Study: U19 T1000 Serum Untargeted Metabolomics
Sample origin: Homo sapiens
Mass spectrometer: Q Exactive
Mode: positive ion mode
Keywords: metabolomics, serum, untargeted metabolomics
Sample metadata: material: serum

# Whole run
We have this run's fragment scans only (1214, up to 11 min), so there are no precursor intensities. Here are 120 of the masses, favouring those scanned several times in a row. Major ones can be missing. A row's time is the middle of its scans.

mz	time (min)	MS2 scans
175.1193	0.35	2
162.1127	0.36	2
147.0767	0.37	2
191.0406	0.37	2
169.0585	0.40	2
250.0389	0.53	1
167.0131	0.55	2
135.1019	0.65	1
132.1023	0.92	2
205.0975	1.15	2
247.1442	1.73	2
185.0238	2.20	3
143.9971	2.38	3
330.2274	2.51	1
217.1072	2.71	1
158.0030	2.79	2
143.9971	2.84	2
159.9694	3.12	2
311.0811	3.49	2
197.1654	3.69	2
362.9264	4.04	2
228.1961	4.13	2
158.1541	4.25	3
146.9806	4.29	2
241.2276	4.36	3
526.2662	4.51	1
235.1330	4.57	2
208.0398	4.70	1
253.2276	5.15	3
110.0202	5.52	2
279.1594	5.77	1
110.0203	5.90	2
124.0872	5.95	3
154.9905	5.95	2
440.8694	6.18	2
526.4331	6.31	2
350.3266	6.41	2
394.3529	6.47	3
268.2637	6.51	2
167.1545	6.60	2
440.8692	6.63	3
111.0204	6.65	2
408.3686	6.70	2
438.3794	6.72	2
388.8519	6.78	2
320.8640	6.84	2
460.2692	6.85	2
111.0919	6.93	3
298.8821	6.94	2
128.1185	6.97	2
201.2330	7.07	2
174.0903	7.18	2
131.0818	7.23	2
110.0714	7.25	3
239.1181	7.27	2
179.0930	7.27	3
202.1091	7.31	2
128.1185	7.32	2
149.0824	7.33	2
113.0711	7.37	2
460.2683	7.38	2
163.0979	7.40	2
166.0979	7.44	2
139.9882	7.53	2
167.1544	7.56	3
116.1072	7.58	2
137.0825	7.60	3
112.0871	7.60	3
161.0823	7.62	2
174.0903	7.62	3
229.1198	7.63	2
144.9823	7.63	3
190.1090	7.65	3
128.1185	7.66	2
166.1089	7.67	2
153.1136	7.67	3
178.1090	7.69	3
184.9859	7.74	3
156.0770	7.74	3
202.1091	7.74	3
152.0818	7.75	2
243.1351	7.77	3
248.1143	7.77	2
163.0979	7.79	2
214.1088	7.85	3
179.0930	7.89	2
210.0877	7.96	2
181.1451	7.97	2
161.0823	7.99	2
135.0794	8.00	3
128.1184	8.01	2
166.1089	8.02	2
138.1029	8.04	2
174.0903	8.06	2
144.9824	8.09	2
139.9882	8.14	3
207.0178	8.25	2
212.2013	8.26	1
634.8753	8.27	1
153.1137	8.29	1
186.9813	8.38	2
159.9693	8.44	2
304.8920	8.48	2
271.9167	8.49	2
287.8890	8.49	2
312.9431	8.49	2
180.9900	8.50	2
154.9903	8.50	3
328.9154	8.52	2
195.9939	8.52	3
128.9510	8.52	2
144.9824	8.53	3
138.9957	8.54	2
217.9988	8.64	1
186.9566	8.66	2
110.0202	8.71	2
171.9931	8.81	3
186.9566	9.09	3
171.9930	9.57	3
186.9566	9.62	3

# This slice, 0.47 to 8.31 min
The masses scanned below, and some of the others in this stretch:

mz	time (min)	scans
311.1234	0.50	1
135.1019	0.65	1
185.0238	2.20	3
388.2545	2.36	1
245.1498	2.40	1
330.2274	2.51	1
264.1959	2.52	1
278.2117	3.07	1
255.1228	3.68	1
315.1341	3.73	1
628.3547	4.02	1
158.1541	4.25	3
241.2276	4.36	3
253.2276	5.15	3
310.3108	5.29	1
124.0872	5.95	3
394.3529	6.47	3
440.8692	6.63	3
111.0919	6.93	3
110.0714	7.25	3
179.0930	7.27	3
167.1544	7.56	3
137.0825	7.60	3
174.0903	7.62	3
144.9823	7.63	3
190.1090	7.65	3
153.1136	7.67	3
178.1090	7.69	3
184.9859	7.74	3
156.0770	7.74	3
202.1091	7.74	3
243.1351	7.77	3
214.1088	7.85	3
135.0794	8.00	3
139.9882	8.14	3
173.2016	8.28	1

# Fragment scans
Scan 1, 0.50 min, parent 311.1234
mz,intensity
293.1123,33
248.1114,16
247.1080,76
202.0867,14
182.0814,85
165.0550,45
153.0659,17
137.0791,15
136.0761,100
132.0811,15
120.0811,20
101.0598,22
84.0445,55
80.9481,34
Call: C14H18N2O6, [M+H]+: alpha-Glutamyl-Tyrosine or an isomer (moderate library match). NC(CCC(=O)O)C(O)=NC(Cc1ccc(O)cc1)C(=O)O.
Annotated peaks:
  247.1080: C13H15N2O3+
  202.0867: C12H12NO2+
  182.0814: C9H12NO3+
  165.0550: C9H9O3+
  153.0659: C7H9N2O2+
  136.0761: C8H10NO+
  84.0445: C4H6NO+

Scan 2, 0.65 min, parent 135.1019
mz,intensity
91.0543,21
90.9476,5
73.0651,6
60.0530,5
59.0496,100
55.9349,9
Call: Ion C6H15O3+, likely [M+H]+ of C6H14O3; structure open.
Annotated peaks:
  73.0651: C4H9O+
  59.0496: C3H7O+
Chance of each structure for C6H14O3 [M+H]+:
  44% Diglyme, COCCOCCOC
  4% poly(propylene glycol) macromolecule, CC(O)COC(C)CO
  52% other

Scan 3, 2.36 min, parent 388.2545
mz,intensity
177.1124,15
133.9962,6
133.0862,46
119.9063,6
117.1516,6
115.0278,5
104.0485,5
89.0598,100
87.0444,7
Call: C16H34O9, seen as [M+NH4]+; assigned to Octaethylene glycol, OCCOCCOCCOCCOCCOCCOCCOCCO. Class: Organooxygen compounds.
Annotated peaks:
  177.1124: C8H17O4+ (piece *CCOCCOCCOCCO)
  133.0862: C6H13O3+ (piece *CCOCCOCCO)
  89.0598: C4H9O2+ (piece *CCOCCO)
  87.0444: C4H7O2+
Chance of each structure for C16H34O9 [M+NH4]+:
  90% Octaethylene glycol, OCCOCCOCCOCCOCCOCCOCCOCCO
  10% other

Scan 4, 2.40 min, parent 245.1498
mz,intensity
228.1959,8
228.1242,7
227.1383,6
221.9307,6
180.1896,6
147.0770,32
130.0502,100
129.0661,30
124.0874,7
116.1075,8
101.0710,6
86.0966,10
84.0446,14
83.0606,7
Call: Level 2: C11H20N2O4 | [M+H]+ | CCCCCC(=O)NC(CCC(N)=O)C(=O)O.
Annotated peaks:
  228.1242: C11H18NO4+
  147.0770: C5H11N2O3+ (piece *NC(CCC(N)=O)C(=O)O)
  130.0502: C5H8NO3+ (piece *C(CCC(N)=O)C(=O)O)
  129.0661: C5H9N2O2+
  116.1075: C6H14NO+ (piece *NC(=O)CCCCC)
  101.0710: C4H9N2O+
  84.0446: C4H6NO+
  83.0606: C4H7N2+

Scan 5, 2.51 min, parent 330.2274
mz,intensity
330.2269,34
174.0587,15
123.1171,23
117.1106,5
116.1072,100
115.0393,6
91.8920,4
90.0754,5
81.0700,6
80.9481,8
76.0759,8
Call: Ion C17H32NO5+, likely [M+H]+ of C17H31NO5; structure open. Class: Fatty Acyls.
Annotated peaks:
  330.2269: C17H32NO5+ precursor
  123.1171: C9H15+
  116.1072: C6H14NO+
  115.0393: C5H7O3+
  81.0700: C6H9+
  76.0759: C3H10NO+
Chance of each structure for C17H31NO5 [M+H]+:
  9% COCCN1C(C)(C)CC(OC(=O)CCCC(=O)O)CC1(C)C (in silico)
  6% COCCN1C(C)(C)CC(OC(=O)CCC(=O)OC)CC1(C)C (in silico)
  85% other

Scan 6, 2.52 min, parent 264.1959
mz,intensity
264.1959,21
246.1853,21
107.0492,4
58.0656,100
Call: [M+H]+ of Desvenlafaxine (C16H25NO2); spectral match. c1cc(C(CN(C)C)C2(O)CCCCC2)ccc1O.
Annotated peaks:
  264.1959: C16H26NO2+ precursor
  246.1853: C16H24NO+
  107.0492: C7H7O+
  58.0656: C3H8N+ dimethyliminium

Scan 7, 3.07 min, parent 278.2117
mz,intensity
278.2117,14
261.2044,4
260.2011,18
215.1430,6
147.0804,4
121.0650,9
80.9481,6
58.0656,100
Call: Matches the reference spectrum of Venlafaxine. Formula C17H27NO2, ion [M+H]+, structure COc1ccc(C(CN(C)C)C2(O)CCCCC2)cc1. Could also be Zenidolol (Cc1ccc(OCC(O)C(C)NC(C)C)c2c1CCC2).
Annotated peaks:
  278.2117: C17H28NO2+ precursor
  260.2011: C17H26NO+
  215.1430: C15H19O+
  147.0804: C10H11O+
  121.0650: C8H9O+
  58.0656: C3H8N+

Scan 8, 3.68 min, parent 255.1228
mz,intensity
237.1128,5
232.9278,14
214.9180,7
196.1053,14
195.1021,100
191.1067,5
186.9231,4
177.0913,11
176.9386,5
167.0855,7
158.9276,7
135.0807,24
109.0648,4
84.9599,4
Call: Ion C13H19O5+, likely [M+H]+ of C13H18O5; structure open.
Annotated peaks:
  237.1128: C13H17O4+
  195.1021: C11H15O3+
  191.1067: C12H15O2+
  177.0913: C11H13O2+
  135.0807: C9H11O+
  109.0648: C7H9O+
Chance of each structure for C13H18O5 [M+H]+:
  49% 3,4-dimethyl-5-carboxyethyl-2-furanbutanoic acid, Cc1c(CCCC(=O)O)oc(CCC(=O)O)c1C
  11% 4-methyl-5-carboxyethyl-2-furanpentanoic acid, Cc1cc(CCCCC(=O)O)oc1CCC(=O)O
  40% other

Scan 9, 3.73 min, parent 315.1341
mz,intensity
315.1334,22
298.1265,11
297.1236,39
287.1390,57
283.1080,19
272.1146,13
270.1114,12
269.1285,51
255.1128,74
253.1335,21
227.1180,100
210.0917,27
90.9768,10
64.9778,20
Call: Ion C17H19N2O4+, likely [M+H]+ of C17H18N2O4; structure open.
Annotated peaks:
  315.1334: C17H19N2O4+ precursor
  297.1236: C17H17N2O3+
  287.1390: C16H19N2O3+
  283.1080: C16H15N2O3+
  269.1285: C16H17N2O2+
  255.1128: C15H15N2O2+
  253.1335: C16H17N2O+
  227.1180: C14H15N2O+
  210.0917: C14H12NO+
Chance of each structure for C17H18N2O4 [M+H]+:
  18% C=CC1=C(C)C(=O)NC1=Cc1[nH]c(C=O)c(CCC(=O)O)c1C
  9% C=CC1=C(C)C(=Cc2[nH]c(C=O)c(CCC(=O)O)c2C)NC1=O
  73% other

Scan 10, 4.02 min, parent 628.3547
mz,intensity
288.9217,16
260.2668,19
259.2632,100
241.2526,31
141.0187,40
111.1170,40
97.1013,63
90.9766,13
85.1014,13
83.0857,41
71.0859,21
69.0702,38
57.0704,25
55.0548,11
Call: Ion C28H54NO14+, likely [M+NH4]+ of C28H50O14; structure open.
Annotated peaks:
  259.2632: C16H35O2+
  241.2526: C16H33O+
  141.0187: C6H5O4+
  111.1170: C8H15+
  97.1013: C7H13+
  85.1014: C6H13+
  83.0857: C6H11+
  71.0859: C5H11+
  69.0702: C5H9+
  57.0704: C4H9+
  55.0548: C4H7+

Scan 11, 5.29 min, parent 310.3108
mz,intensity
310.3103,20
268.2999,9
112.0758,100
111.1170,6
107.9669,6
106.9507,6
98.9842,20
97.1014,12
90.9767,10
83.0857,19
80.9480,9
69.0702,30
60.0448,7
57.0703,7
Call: Composition C20H40NO+; not identified further.
Annotated peaks:
  310.3103: C20H40NO+ precursor
  268.2999: C18H38N+
  112.0758: C6H10NO+
  111.1170: C8H15+
  97.1014: C7H13+
  83.0857: C6H11+
  69.0702: C5H9+
  60.0448: C2H6NO+
  57.0703: C4H9+
Chance of each structure for C20H39NO [M+H]+:
  19% N-[(Z)-octadec-9-enyl]acetamide, CCCCCCCCC=CCCCCCCCCNC(C)=O
  81% other

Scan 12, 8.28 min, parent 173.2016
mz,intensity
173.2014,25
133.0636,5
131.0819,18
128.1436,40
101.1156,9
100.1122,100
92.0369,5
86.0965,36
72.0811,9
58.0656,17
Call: Ion C10H25N2+, likely [M+H]+ of C10H24N2; structure open.
Annotated peaks:
  173.2014: C10H25N2+ precursor
  128.1436: C8H18N+
  100.1122: C6H14N+
  86.0965: C5H12N+
  72.0811: C4H10N+
  58.0656: C3H8N+
Chance of each structure for C10H24N2 [M+H]+:
  14% 1-N,1-N,3-N-triethylbutane-1,3-diamine, CCNC(C)CCN(CC)CC
  86% other

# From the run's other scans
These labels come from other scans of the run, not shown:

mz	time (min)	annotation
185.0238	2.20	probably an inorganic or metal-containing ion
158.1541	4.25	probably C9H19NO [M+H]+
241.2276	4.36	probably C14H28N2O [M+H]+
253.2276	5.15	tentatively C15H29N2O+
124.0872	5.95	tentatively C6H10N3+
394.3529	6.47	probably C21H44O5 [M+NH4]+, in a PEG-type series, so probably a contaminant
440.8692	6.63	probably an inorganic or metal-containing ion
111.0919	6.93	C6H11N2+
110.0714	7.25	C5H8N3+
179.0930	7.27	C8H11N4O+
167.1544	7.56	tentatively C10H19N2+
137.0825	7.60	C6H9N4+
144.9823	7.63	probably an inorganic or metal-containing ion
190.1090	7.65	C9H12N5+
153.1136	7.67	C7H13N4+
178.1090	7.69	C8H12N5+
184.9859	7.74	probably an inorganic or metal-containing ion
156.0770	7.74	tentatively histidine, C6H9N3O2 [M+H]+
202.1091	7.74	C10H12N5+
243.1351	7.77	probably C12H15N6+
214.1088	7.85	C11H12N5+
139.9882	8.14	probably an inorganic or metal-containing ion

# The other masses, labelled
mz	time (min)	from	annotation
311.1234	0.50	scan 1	tentatively alpha-Glutamyl-Tyrosine or an isomer, C14H18N2O6 [M+H]+
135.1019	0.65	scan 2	probably C6H14O3 [M+H]+
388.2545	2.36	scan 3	Octaethylene glycol, C16H34O9 [M+NH4]+, usually a lab contaminant
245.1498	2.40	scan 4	putatively CCCCCC(=O)NC(CCC(N)=O)C(=O)O, C11H20N2O4 [M+H]+
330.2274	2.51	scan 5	probably C17H31NO5 [M+H]+
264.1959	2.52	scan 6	putatively Desvenlafaxine, C16H25NO2 [M+H]+
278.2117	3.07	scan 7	putatively Venlafaxine or an isomer, C17H27NO2 [M+H]+
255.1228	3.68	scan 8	probably C13H18O5 [M+H]+
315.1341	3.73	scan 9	probably C17H18N2O4 [M+H]+
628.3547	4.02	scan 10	probably C28H50O14 [M+NH4]+
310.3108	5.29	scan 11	C20H40NO+
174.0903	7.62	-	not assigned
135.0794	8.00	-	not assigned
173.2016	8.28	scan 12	probably C10H24N2 [M+H]+